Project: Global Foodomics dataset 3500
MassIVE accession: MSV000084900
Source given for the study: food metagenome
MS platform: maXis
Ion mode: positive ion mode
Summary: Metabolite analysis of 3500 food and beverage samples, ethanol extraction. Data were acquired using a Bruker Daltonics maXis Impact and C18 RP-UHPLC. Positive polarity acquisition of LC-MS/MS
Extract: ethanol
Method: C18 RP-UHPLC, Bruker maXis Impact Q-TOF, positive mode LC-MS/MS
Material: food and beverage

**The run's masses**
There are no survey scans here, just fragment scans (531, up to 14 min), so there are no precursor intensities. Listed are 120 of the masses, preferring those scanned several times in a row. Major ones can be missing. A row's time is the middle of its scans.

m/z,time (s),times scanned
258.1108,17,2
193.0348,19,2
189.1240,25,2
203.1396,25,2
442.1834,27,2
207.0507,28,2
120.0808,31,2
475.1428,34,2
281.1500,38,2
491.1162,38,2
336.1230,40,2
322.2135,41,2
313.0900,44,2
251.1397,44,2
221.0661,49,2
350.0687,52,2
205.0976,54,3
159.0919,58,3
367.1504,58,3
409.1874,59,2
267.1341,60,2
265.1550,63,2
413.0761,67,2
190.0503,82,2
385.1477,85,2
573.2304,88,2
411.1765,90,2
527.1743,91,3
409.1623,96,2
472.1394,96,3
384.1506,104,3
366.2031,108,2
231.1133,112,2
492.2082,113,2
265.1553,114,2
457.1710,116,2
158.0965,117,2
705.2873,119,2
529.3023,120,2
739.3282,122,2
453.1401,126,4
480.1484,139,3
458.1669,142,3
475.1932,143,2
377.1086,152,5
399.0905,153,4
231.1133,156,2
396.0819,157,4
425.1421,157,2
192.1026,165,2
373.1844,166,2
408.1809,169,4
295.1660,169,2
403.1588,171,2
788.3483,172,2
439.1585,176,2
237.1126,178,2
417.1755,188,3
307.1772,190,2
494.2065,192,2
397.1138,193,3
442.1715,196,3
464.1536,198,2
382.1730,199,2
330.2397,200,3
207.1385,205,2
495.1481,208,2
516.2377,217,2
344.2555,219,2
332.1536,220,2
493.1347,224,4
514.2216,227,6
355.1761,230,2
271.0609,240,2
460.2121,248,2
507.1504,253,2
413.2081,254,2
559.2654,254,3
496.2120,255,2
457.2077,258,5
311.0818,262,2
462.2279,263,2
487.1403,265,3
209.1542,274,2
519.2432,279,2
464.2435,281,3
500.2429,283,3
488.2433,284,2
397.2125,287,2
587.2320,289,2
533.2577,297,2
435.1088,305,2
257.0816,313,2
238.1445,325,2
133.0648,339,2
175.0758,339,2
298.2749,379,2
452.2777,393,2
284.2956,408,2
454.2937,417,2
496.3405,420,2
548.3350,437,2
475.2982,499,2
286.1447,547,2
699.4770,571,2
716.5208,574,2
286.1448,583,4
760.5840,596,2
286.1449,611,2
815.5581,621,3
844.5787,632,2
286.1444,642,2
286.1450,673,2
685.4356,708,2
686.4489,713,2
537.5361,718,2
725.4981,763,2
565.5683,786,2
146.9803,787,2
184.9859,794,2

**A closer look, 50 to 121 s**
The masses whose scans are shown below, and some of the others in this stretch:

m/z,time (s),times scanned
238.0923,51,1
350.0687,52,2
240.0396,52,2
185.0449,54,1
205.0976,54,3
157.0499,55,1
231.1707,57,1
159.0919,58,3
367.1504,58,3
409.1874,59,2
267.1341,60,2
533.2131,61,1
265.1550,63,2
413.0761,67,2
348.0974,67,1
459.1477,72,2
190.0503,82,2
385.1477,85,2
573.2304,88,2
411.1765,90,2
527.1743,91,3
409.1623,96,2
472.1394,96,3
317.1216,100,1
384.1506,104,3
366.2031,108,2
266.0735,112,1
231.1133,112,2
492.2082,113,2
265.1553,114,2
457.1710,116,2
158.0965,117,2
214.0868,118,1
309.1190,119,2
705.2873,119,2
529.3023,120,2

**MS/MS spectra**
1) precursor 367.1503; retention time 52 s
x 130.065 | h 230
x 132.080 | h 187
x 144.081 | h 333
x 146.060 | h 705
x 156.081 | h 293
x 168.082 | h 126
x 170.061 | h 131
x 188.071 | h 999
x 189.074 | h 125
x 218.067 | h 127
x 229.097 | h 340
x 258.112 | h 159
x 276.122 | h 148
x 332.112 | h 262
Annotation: Level 3: C17H22N2O7 | [M+H]+ | 1-beta-D-Glucopyranosyl-L-tryptophan or isomer | NC(Cc1cn(C2OC(CO)C(O)C(O)C2O)c2ccccc12)C(=O)O.
Peaks: m/z 130.065 C9H8N+; m/z 144.081 C10H10N+; m/z 146.060 C9H8NO+; m/z 156.081 C11H10N+; m/z 168.082 C12H10N+; m/z 170.061 C11H8NO+; m/z 188.071 C11H10NO2+; m/z 218.067 C8H12NO6+; m/z 229.097 C13H13N2O2+; m/z 258.112 C15H16NO3+; m/z 276.122 C15H18NO4+ (C2H5NO3 lost); m/z 332.112 C17H18NO6+ (H2O + NH3 lost)

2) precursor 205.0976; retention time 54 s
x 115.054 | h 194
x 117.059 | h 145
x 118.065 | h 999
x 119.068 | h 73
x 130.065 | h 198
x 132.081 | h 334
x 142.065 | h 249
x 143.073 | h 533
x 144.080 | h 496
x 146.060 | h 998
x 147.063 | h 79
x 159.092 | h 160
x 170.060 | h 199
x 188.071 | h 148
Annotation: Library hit: Tryptophan; C11H12N2O2; [M+H]+; NC(Cc1c[nH]c2ccccc12)C(=O)O.
Peaks: m/z 115.054 C9H7+ (C2H6N2O2 lost); m/z 118.065 C8H8N+ (C3H5NO2 lost); m/z 130.065 C9H8N+ indolylmethyl (quinolinium); m/z 132.081 C9H10N+ (C2H3NO2 lost); m/z 142.065 C10H8N+ (CH5NO2 lost); m/z 143.073 C10H9N+•; m/z 144.080 C10H10N+ (CH3NO2 lost); m/z 146.060 C9H8NO+ (C2H5NO lost); m/z 159.092 C10H11N2+ tryptophan immonium; m/z 170.060 C11H8NO+ (H2O + NH3 lost); m/z 188.071 C11H10NO2+ (NH3 lost)

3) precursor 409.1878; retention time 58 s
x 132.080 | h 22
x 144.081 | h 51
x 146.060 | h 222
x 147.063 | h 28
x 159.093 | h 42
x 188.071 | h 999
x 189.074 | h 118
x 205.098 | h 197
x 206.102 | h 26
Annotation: Appears at about the same time as scan 2, and the two masses fit one molecule, C11H12N2O2, as [M+H]+ there and [2M+H]+ here. So this ion is probably C22H25N4O4+.
Peaks: m/z 144.081 C10H10N+; m/z 146.060 C9H8NO+; m/z 159.093 C10H11N2+; m/z 188.071 C11H10NO2+; m/z 205.098 C11H13N2O2+

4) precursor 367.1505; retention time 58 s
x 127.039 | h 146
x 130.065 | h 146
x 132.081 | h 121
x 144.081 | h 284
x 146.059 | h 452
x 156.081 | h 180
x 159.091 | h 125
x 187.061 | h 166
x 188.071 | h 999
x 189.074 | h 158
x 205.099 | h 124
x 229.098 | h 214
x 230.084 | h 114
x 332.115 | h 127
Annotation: Tentatively 1-beta-D-Glucopyranosyl-L-tryptophan, NC(Cc1cn(C2OC(CO)C(O)C(O)C2O)c2ccccc12)C(=O)O (C17H22N2O7, [M+H]+). (p = 0.68).
Peaks: m/z 127.039 C6H7O3+; m/z 130.065 C9H8N+; m/z 132.081 C9H10N+; m/z 144.081 C10H10N+; m/z 156.081 C11H10N+; m/z 187.061 C8H11O5+; m/z 188.071 C11H10NO2+; m/z 229.098 C13H13N2O2+; m/z 230.084 C16H10N2+•
Ranked candidates for C17H22N2O7 [M+H]+: 0.68 1-beta-D-Glucopyranosyl-L-tryptophan, NC(Cc1cn(C2OC(CO)C(O)C(O)C2O)c2ccccc12)C(=O)O; 0.09 Tryptophan 2-C-mannoside, NC(Cc1c(C2OC(CO)C(O)C(O)C2O)[nH]c2ccccc12)C(=O)O; 0.23 other

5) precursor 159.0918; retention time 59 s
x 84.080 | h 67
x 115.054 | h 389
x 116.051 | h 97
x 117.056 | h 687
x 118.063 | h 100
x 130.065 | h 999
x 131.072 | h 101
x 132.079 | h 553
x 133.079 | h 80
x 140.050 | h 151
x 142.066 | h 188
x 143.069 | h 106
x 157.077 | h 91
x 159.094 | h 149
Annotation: Best ion formula, uncertain: C10H11N2+. The call may need more than this one scan.

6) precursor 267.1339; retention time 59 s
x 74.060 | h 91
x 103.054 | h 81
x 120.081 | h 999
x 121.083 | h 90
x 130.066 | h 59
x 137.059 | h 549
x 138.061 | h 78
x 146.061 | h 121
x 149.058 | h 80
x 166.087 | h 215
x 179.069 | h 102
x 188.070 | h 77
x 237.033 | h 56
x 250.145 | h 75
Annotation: Likely formula C13H18N2O4 ([M+H]+, ion C13H19N2O4+). A better scan would help confirm this. (p = 0.88).
Peaks: m/z 74.060 C3H8NO+; m/z 103.054 C8H7+; m/z 120.081 C8H10N+; m/z 130.066 C9H8N+; m/z 137.059 C8H9O2+; m/z 166.087 C9H12NO2+; m/z 188.070 C11H10NO2+
Ranked candidates for C13H18N2O4 [M+H]+: 0.16 H-Thr-Phe-OH, CC(O)C(N)C(=O)NC(Cc1ccccc1)C(=O)O; 0.84 other

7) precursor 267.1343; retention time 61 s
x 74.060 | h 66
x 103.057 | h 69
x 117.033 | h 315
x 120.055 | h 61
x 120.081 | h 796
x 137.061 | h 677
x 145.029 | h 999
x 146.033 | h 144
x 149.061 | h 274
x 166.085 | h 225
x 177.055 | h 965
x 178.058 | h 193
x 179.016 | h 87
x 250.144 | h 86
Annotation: Likely formula C13H18N2O4 ([M+H]+, ion C13H19N2O4+). A better scan would help confirm this. (p = 0.90).
Peaks: m/z 74.060 C3H8NO+; m/z 117.033 C8H5O+; m/z 120.081 C8H10N+; m/z 145.029 C9H5O2+; m/z 149.061 C9H9O2+; m/z 177.055 C10H9O3+ (C3H10N2O lost)
Ranked candidates for C13H18N2O4 [M+H]+: 0.18 H-Thr-Phe-OH, CC(O)C(N)C(=O)NC(Cc1ccccc1)C(=O)O; 0.82 other

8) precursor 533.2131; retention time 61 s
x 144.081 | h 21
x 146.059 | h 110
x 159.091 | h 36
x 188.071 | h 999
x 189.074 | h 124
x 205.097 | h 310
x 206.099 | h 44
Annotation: Best ion formula, uncertain: C26H33N2O10+. (p = 0.78).
Peaks: m/z 146.059 C9H8NO+; m/z 188.071 C11H10NO2+; m/z 205.097 C11H13N2O2+

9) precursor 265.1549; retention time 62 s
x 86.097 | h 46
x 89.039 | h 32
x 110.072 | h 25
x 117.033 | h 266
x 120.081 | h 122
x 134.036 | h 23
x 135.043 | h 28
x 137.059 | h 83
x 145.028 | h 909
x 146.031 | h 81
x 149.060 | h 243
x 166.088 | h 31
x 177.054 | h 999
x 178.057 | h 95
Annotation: [M+H]+ of C14H20N2O3. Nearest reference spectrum Feruloylputrescine, COc1cc(C=CC(=O)NCCCCN)ccc1O; the fit is partial, so an isomer is as likely.
Peaks: m/z 89.039 C7H5+; m/z 117.033 C8H5O+; m/z 145.028 C9H5O2+; m/z 149.060 C9H9O2+; m/z 177.054 C10H9O3+ (C4H12N2 lost)

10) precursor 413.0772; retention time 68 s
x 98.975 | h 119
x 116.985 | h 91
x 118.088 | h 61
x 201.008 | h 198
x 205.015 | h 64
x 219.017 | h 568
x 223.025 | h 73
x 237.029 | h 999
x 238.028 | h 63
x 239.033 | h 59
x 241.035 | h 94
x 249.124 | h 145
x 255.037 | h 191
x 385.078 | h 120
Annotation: Candidate ion formulas, none certain: C15H17N4O8S+, score 0.45.

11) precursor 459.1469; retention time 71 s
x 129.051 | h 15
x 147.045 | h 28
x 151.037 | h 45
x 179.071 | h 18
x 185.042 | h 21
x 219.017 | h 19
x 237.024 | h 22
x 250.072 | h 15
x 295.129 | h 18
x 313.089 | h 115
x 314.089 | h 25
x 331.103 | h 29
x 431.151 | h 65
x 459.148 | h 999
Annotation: Precursor loses CO to 431.151, C6H10O4 to 313.089.

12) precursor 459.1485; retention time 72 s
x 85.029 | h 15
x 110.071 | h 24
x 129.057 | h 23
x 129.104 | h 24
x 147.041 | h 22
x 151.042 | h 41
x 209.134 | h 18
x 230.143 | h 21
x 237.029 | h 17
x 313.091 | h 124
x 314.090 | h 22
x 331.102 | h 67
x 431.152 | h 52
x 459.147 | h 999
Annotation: Precursor loses CO to 431.152, C6H10O4 to 313.091. Fragments with one fitting formula: 110.071 C5H8N3+. Commonly read as 110.071 (histidine immonium), though other structures fit.

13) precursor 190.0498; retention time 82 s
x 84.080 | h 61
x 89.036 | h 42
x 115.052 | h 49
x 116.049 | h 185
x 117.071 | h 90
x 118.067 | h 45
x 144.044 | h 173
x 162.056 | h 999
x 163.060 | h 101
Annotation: Ion formula C10H8NO3+; adduct and structure open. Possibly formed in the source.

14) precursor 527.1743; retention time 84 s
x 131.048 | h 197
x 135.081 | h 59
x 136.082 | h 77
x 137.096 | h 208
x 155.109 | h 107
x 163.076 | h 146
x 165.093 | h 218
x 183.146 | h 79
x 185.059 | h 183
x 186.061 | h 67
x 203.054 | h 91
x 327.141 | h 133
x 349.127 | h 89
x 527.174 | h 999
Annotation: Best ion formula, uncertain: C22H32NaO13+. This ion alone may not settle the call. (p = 0.51).
Peaks: m/z 131.048 C7H8NaO+; m/z 135.081 C9H11O+; m/z 137.096 C9H13O+; m/z 163.076 C10H11O2+; m/z 185.059 C12H9O2+; m/z 327.141 C14H24NaO7+; m/z 349.127 C16H22NaO7+; m/z 527.174 C22H32NaO13+ precursor

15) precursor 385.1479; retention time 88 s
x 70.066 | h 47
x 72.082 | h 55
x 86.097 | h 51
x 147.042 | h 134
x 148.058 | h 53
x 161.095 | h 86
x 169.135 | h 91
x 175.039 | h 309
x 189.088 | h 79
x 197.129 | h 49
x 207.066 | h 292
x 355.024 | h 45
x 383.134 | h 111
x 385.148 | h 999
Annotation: Fragments with one fitting formula: 86.097 C5H12N+, 70.066 C4H8N+. Commonly read as 86.097 (leucine or isoleucine immonium), 70.066 (proline immonium), though other structures fit.

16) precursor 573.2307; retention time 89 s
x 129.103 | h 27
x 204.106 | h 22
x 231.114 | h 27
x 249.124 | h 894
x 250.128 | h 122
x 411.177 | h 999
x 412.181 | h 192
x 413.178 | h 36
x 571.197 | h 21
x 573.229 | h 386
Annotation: Candidate ion formulas, none certain: C25H37N2O13+, score 0.43. Precursor loses C6H10O5 to 411.177, C12H20O10 to 249.124.

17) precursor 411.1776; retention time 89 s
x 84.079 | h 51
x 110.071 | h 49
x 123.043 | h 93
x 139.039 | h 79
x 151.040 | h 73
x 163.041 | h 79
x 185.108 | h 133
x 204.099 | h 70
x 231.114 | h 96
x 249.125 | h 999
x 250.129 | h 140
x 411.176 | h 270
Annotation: Precursor loses C6H10O5 to 249.125. Fragments with one fitting formula: 139.039 C7H7O3+.

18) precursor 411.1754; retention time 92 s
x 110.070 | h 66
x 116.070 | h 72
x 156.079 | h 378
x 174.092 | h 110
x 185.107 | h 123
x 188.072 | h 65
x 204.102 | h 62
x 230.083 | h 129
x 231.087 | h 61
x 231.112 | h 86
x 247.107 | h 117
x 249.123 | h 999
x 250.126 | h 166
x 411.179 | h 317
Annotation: Precursor loses C6H10O5 to 249.123. Fragments with one fitting formula: 116.070 C5H10NO2+.

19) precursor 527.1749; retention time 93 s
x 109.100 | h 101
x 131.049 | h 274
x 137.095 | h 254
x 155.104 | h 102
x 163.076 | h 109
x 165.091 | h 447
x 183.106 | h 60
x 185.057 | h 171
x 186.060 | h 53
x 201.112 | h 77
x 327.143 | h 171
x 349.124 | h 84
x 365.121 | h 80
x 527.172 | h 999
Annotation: Best ion formula, uncertain: C22H32NaO13+. This ion alone may not settle the call. (p = 0.68).
Peaks: m/z 131.049 C9H7O+; m/z 155.104 C7H16NaO2+; m/z 163.076 C10H11O2+; m/z 165.091 C10H13O2+; m/z 185.057 C10H10NaO2+; m/z 201.112 C10H17O4+; m/z 327.143 C16H23O7+; m/z 365.121 C16H22NaO8+; m/z 527.172 C22H32NaO13+ precursor

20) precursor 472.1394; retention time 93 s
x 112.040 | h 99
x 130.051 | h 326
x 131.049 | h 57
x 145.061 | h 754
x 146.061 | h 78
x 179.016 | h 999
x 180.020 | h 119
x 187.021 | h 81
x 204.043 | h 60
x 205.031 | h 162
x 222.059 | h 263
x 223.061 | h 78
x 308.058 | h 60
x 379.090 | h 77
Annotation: Fragments with one fitting formula: 145.061 C5H9N2O3+, 112.040 C5H6NO2+.

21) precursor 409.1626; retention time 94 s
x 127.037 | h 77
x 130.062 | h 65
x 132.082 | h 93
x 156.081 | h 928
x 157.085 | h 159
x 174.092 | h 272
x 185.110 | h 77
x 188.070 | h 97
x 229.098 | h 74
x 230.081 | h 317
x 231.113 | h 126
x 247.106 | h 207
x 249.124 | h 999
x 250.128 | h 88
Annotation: Likely formula C19H24N2O8 ([M+H]+, ion C19H25N2O8+). A better scan would help confirm this. (p = 0.82).
Peaks: m/z 132.082 C9H10N+; m/z 156.081 C11H10N+; m/z 174.092 C11H12NO+; m/z 188.070 C11H10NO2+; m/z 229.098 C13H13N2O2+; m/z 230.081 C13H12NO3+; m/z 231.113 C13H15N2O2+; m/z 249.124 C13H17N2O3+

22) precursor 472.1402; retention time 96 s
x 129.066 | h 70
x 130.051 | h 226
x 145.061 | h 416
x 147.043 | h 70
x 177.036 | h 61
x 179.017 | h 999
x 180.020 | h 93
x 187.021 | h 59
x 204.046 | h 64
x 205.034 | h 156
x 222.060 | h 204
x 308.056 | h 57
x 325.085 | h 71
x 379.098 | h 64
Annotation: Fragments with one fitting formula: 145.061 C5H9N2O3+, 129.066 C5H9N2O2+.

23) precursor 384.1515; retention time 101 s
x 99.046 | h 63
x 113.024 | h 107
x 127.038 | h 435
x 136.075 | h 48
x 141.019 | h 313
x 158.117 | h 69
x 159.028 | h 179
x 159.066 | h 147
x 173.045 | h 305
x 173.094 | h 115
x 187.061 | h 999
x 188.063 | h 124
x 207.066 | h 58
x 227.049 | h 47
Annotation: Likely formula C14H22O11 ([M+NH4]+, ion C14H26NO11+). (p = 0.87).
Peaks: m/z 113.024 C5H5O3+; m/z 127.038 C6H7O3+; m/z 141.019 C6H5O4+; m/z 159.028 C6H7O5+; m/z 173.045 C7H9O5+; m/z 187.061 C8H11O5+; m/z 207.066 C11H11O4+

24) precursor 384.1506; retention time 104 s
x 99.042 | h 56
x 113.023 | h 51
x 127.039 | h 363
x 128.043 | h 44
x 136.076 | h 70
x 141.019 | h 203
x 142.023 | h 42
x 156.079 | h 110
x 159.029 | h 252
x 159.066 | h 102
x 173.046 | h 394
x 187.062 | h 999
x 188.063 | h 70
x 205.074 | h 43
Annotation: Fragments with one fitting formula: 141.019 C6H5O4+, 127.039 C6H7O3+, 113.023 C5H5O3+.

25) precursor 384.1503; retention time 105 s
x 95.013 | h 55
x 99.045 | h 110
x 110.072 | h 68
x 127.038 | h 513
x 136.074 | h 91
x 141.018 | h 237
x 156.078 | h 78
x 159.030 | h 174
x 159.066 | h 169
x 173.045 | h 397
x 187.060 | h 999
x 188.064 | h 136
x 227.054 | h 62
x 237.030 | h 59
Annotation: Likely formula C14H22O11 ([M+NH4]+, ion C14H26NO11+). (p = 0.88).
Peaks: m/z 95.013 C5H3O2+; m/z 99.045 C5H7O2+; m/z 141.018 C6H5O4+; m/z 159.030 C6H7O5+; m/z 159.066 C7H11O4+; m/z 173.045 C7H9O5+; m/z 187.060 C8H11O5+

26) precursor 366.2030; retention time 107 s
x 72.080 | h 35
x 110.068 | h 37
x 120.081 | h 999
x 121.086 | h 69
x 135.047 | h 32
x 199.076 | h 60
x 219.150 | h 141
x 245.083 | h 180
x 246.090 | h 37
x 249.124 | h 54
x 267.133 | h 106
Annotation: [M+H]+ of C18H27N3O5; a weak lead is Thr-Phe-Val, CC(C)C(NC(=O)C(Cc1ccccc1)NC(=O)C(N)C(C)O)C(=O)O or something close to it. (p = 0.52).
Peaks: m/z 120.081 C8H10N+; m/z 199.076 C13H11O2+; m/z 219.150 C13H19N2O+; m/z 249.124 C13H17N2O3+; m/z 267.133 C13H19N2O4+ (C5H9NO lost)

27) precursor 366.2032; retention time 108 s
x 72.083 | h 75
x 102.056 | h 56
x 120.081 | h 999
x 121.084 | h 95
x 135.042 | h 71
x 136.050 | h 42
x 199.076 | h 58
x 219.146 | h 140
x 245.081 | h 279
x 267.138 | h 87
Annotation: [M+H]+ of C18H27N3O5; a weak lead is Thr-Phe-Val, CC(C)C(NC(=O)C(Cc1ccccc1)NC(=O)C(N)C(C)O)C(=O)O or something close to it. (p = 0.52).
Peaks: m/z 102.056 C4H8NO2+; m/z 120.081 C8H10N+; m/z 136.050 C6H6N3O+; m/z 199.076 C13H11O2+

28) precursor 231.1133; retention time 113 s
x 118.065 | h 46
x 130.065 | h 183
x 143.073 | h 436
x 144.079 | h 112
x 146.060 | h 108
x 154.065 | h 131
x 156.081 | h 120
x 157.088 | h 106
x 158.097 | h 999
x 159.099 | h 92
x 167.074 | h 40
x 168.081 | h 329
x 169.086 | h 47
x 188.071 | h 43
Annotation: [M+H]+ of Tetrahydroharman-3-carboxylic acid (C13H14N2O2); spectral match. CC1NC(C(=O)O)Cc2c1[nH]c1ccccc21.
Peaks: m/z 118.065 C8H8N+; m/z 130.065 C9H8N+ indolylmethyl (quinolinium); m/z 143.073 C10H9N+•; m/z 146.060 C9H8NO+ (C4H7NO lost); m/z 154.065 C11H8N+ (C2H7NO2 lost); m/z 156.081 C11H10N+ (C2H5NO2 lost); m/z 157.088 C11H11N+•; m/z 158.097 C11H12N+ (C2H3NO2 lost); m/z 168.081 C12H10N+ (CH5NO2 lost); m/z 188.071 C11H10NO2+ (C2H5N lost)

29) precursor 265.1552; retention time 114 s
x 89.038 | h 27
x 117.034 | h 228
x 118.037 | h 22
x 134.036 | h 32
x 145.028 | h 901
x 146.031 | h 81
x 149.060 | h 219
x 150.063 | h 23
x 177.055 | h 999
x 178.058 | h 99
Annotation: Neutral formula C14H20N2O3 ([M+H]+); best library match Feruloylputrescine, SMILES COc1cc(C=CC(=O)NCCCCN)ccc1O.
Peaks: m/z 89.038 C7H5+; m/z 117.034 C8H5O+; m/z 145.028 C9H5O2+; m/z 149.060 C9H9O2+; m/z 177.055 C10H9O3+ feruloyl acylium

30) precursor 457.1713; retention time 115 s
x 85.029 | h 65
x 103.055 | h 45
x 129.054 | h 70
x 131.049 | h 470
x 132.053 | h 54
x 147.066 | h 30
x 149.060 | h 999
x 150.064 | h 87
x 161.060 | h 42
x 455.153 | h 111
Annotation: Likely formula C21H28O11 ([M+H]+, ion C21H29O11+). (p = 0.72).
Peaks: m/z 85.029 C4H5O2+; m/z 103.055 C8H7+; m/z 129.054 C6H9O3+; m/z 131.049 C9H7O+; m/z 149.060 C9H9O2+; m/z 161.060 C10H9O2+

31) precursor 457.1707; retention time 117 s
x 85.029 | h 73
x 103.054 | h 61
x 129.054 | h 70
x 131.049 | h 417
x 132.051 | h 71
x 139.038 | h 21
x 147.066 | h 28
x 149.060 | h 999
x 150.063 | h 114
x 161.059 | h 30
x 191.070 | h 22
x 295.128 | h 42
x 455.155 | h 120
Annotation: Likely formula C21H28O11 ([M+H]+, ion C21H29O11+). (p = 0.72).
Peaks: m/z 85.029 C4H5O2+; m/z 103.054 C8H7+; m/z 129.054 C6H9O3+; m/z 131.049 C9H7O+; m/z 149.060 C9H9O2+

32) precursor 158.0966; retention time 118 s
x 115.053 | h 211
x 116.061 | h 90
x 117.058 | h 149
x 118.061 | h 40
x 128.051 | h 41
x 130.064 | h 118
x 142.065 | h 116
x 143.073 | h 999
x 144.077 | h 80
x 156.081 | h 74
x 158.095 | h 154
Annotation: Likely formula C11H11N ([M+H]+, ion C11H12N+). A better scan would help confirm this. (p = 0.91).
Peaks: m/z 117.058 C8H7N+•; m/z 128.051 C9H6N+ (C2H6 lost); m/z 130.064 C9H8N+ (C2H4 lost); m/z 142.065 C10H8N+ (CH4 lost); m/z 143.073 C10H9N+•; m/z 158.095 C11H12N+ precursor
Ranked candidates for C11H11N [M+H]+: 0.27 2,6-Dimethylquinoline, Cc1ccc2nc(C)ccc2c1; 0.73 other

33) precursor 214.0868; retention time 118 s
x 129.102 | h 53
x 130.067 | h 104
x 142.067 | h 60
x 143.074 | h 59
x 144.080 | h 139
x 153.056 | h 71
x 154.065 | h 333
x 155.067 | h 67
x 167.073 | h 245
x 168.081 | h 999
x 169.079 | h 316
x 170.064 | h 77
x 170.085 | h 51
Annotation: Likely formula C13H11NO2 ([M+H]+, ion C13H12NO2+). A better scan would help confirm this. (p = 0.88).
Peaks: m/z 154.065 C11H8N+ (C2H4O2 lost); m/z 167.073 C12H9N+•; m/z 168.081 C12H10N+ (CH2O2 lost)
Ranked candidates for C13H11NO2 [M+H]+: 0.07 5-(1H-indol-3-yl)penta-2,4-dienoic acid, O=C(O)C=CC=Cc1c[nH]c2ccccc12; 0.04 2-(3H-pyrrolo[1,2-a]indol-3-yl)acetic acid, O=C(O)CC1C=Cn2c1cc1ccccc12; 0.89 other

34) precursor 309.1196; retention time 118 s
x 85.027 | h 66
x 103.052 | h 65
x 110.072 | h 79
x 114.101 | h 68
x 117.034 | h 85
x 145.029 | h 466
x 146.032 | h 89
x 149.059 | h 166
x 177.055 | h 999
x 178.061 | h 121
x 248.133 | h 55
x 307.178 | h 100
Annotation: Candidate ion formulas, none certain: C13H17N4O5+, score 0.83. The first would be C13H16N4O5 as [M+H]+. Assuming C13H17N4O5+: fragments: 177.055 C10H9O3+, 145.029 C9H5O2+, 117.034 C8H5O+, 110.072 C5H8N3+.

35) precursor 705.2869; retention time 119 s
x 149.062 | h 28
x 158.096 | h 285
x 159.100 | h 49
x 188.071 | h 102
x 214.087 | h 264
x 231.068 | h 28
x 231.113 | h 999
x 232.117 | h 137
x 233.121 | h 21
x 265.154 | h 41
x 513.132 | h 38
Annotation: Fragments with one fitting formula: 158.096 C11H12N+.

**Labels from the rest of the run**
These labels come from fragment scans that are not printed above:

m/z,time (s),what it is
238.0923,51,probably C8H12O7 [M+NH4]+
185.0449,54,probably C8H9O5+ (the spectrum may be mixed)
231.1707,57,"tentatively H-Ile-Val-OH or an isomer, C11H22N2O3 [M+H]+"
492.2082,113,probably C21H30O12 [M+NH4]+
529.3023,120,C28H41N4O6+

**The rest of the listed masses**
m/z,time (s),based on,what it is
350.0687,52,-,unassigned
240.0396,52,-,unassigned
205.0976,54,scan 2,"putatively Tryptophan, C11H12N2O2 [M+H]+"
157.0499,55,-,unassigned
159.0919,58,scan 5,tentatively C10H11N2+
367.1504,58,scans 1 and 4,"tentatively 1-beta-D-Glucopyranosyl-L-tryptophan or an isomer, C17H22N2O7 [M+H]+"
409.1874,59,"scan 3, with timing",probably [2M+H]+ of the molecule that gives 205.0976 (putatively Tryptophan)
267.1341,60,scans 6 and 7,probably C13H18N2O4 [M+H]+
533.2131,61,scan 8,tentatively C26H33N2O10+
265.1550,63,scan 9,"tentatively Feruloylputrescine or an isomer, C14H20N2O3 [M+H]+"
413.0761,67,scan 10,unassigned
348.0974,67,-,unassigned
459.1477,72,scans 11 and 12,unassigned
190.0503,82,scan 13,probably C10H8NO3+
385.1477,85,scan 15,unassigned
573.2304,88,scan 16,unassigned
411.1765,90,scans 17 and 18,unassigned
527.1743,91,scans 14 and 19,tentatively C22H32NaO13+
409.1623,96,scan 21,probably C19H24N2O8 [M+H]+
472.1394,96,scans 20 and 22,unassigned
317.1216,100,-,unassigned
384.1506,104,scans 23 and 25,probably C14H22O11 [M+NH4]+
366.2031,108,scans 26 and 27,"tentatively Thr-Phe-Val or an isomer, C18H27N3O5 [M+H]+"
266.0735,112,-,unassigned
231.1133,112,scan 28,"putatively Tetrahydroharman-3-carboxylic acid, C13H14N2O2 [M+H]+"
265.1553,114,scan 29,"putatively Feruloylputrescine, C14H20N2O3 [M+H]+"
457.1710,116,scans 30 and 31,probably C21H28O11 [M+H]+
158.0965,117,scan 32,probably C11H11N [M+H]+
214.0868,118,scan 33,probably C13H11NO2 [M+H]+
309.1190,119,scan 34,unassigned
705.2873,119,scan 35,unassigned

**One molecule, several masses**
- At 54 s, 2 masses probably come from one molecule, putatively Tryptophan (C11H12N2O2): 205.0976 [M+H]+ and 409.1874 [2M+H]+.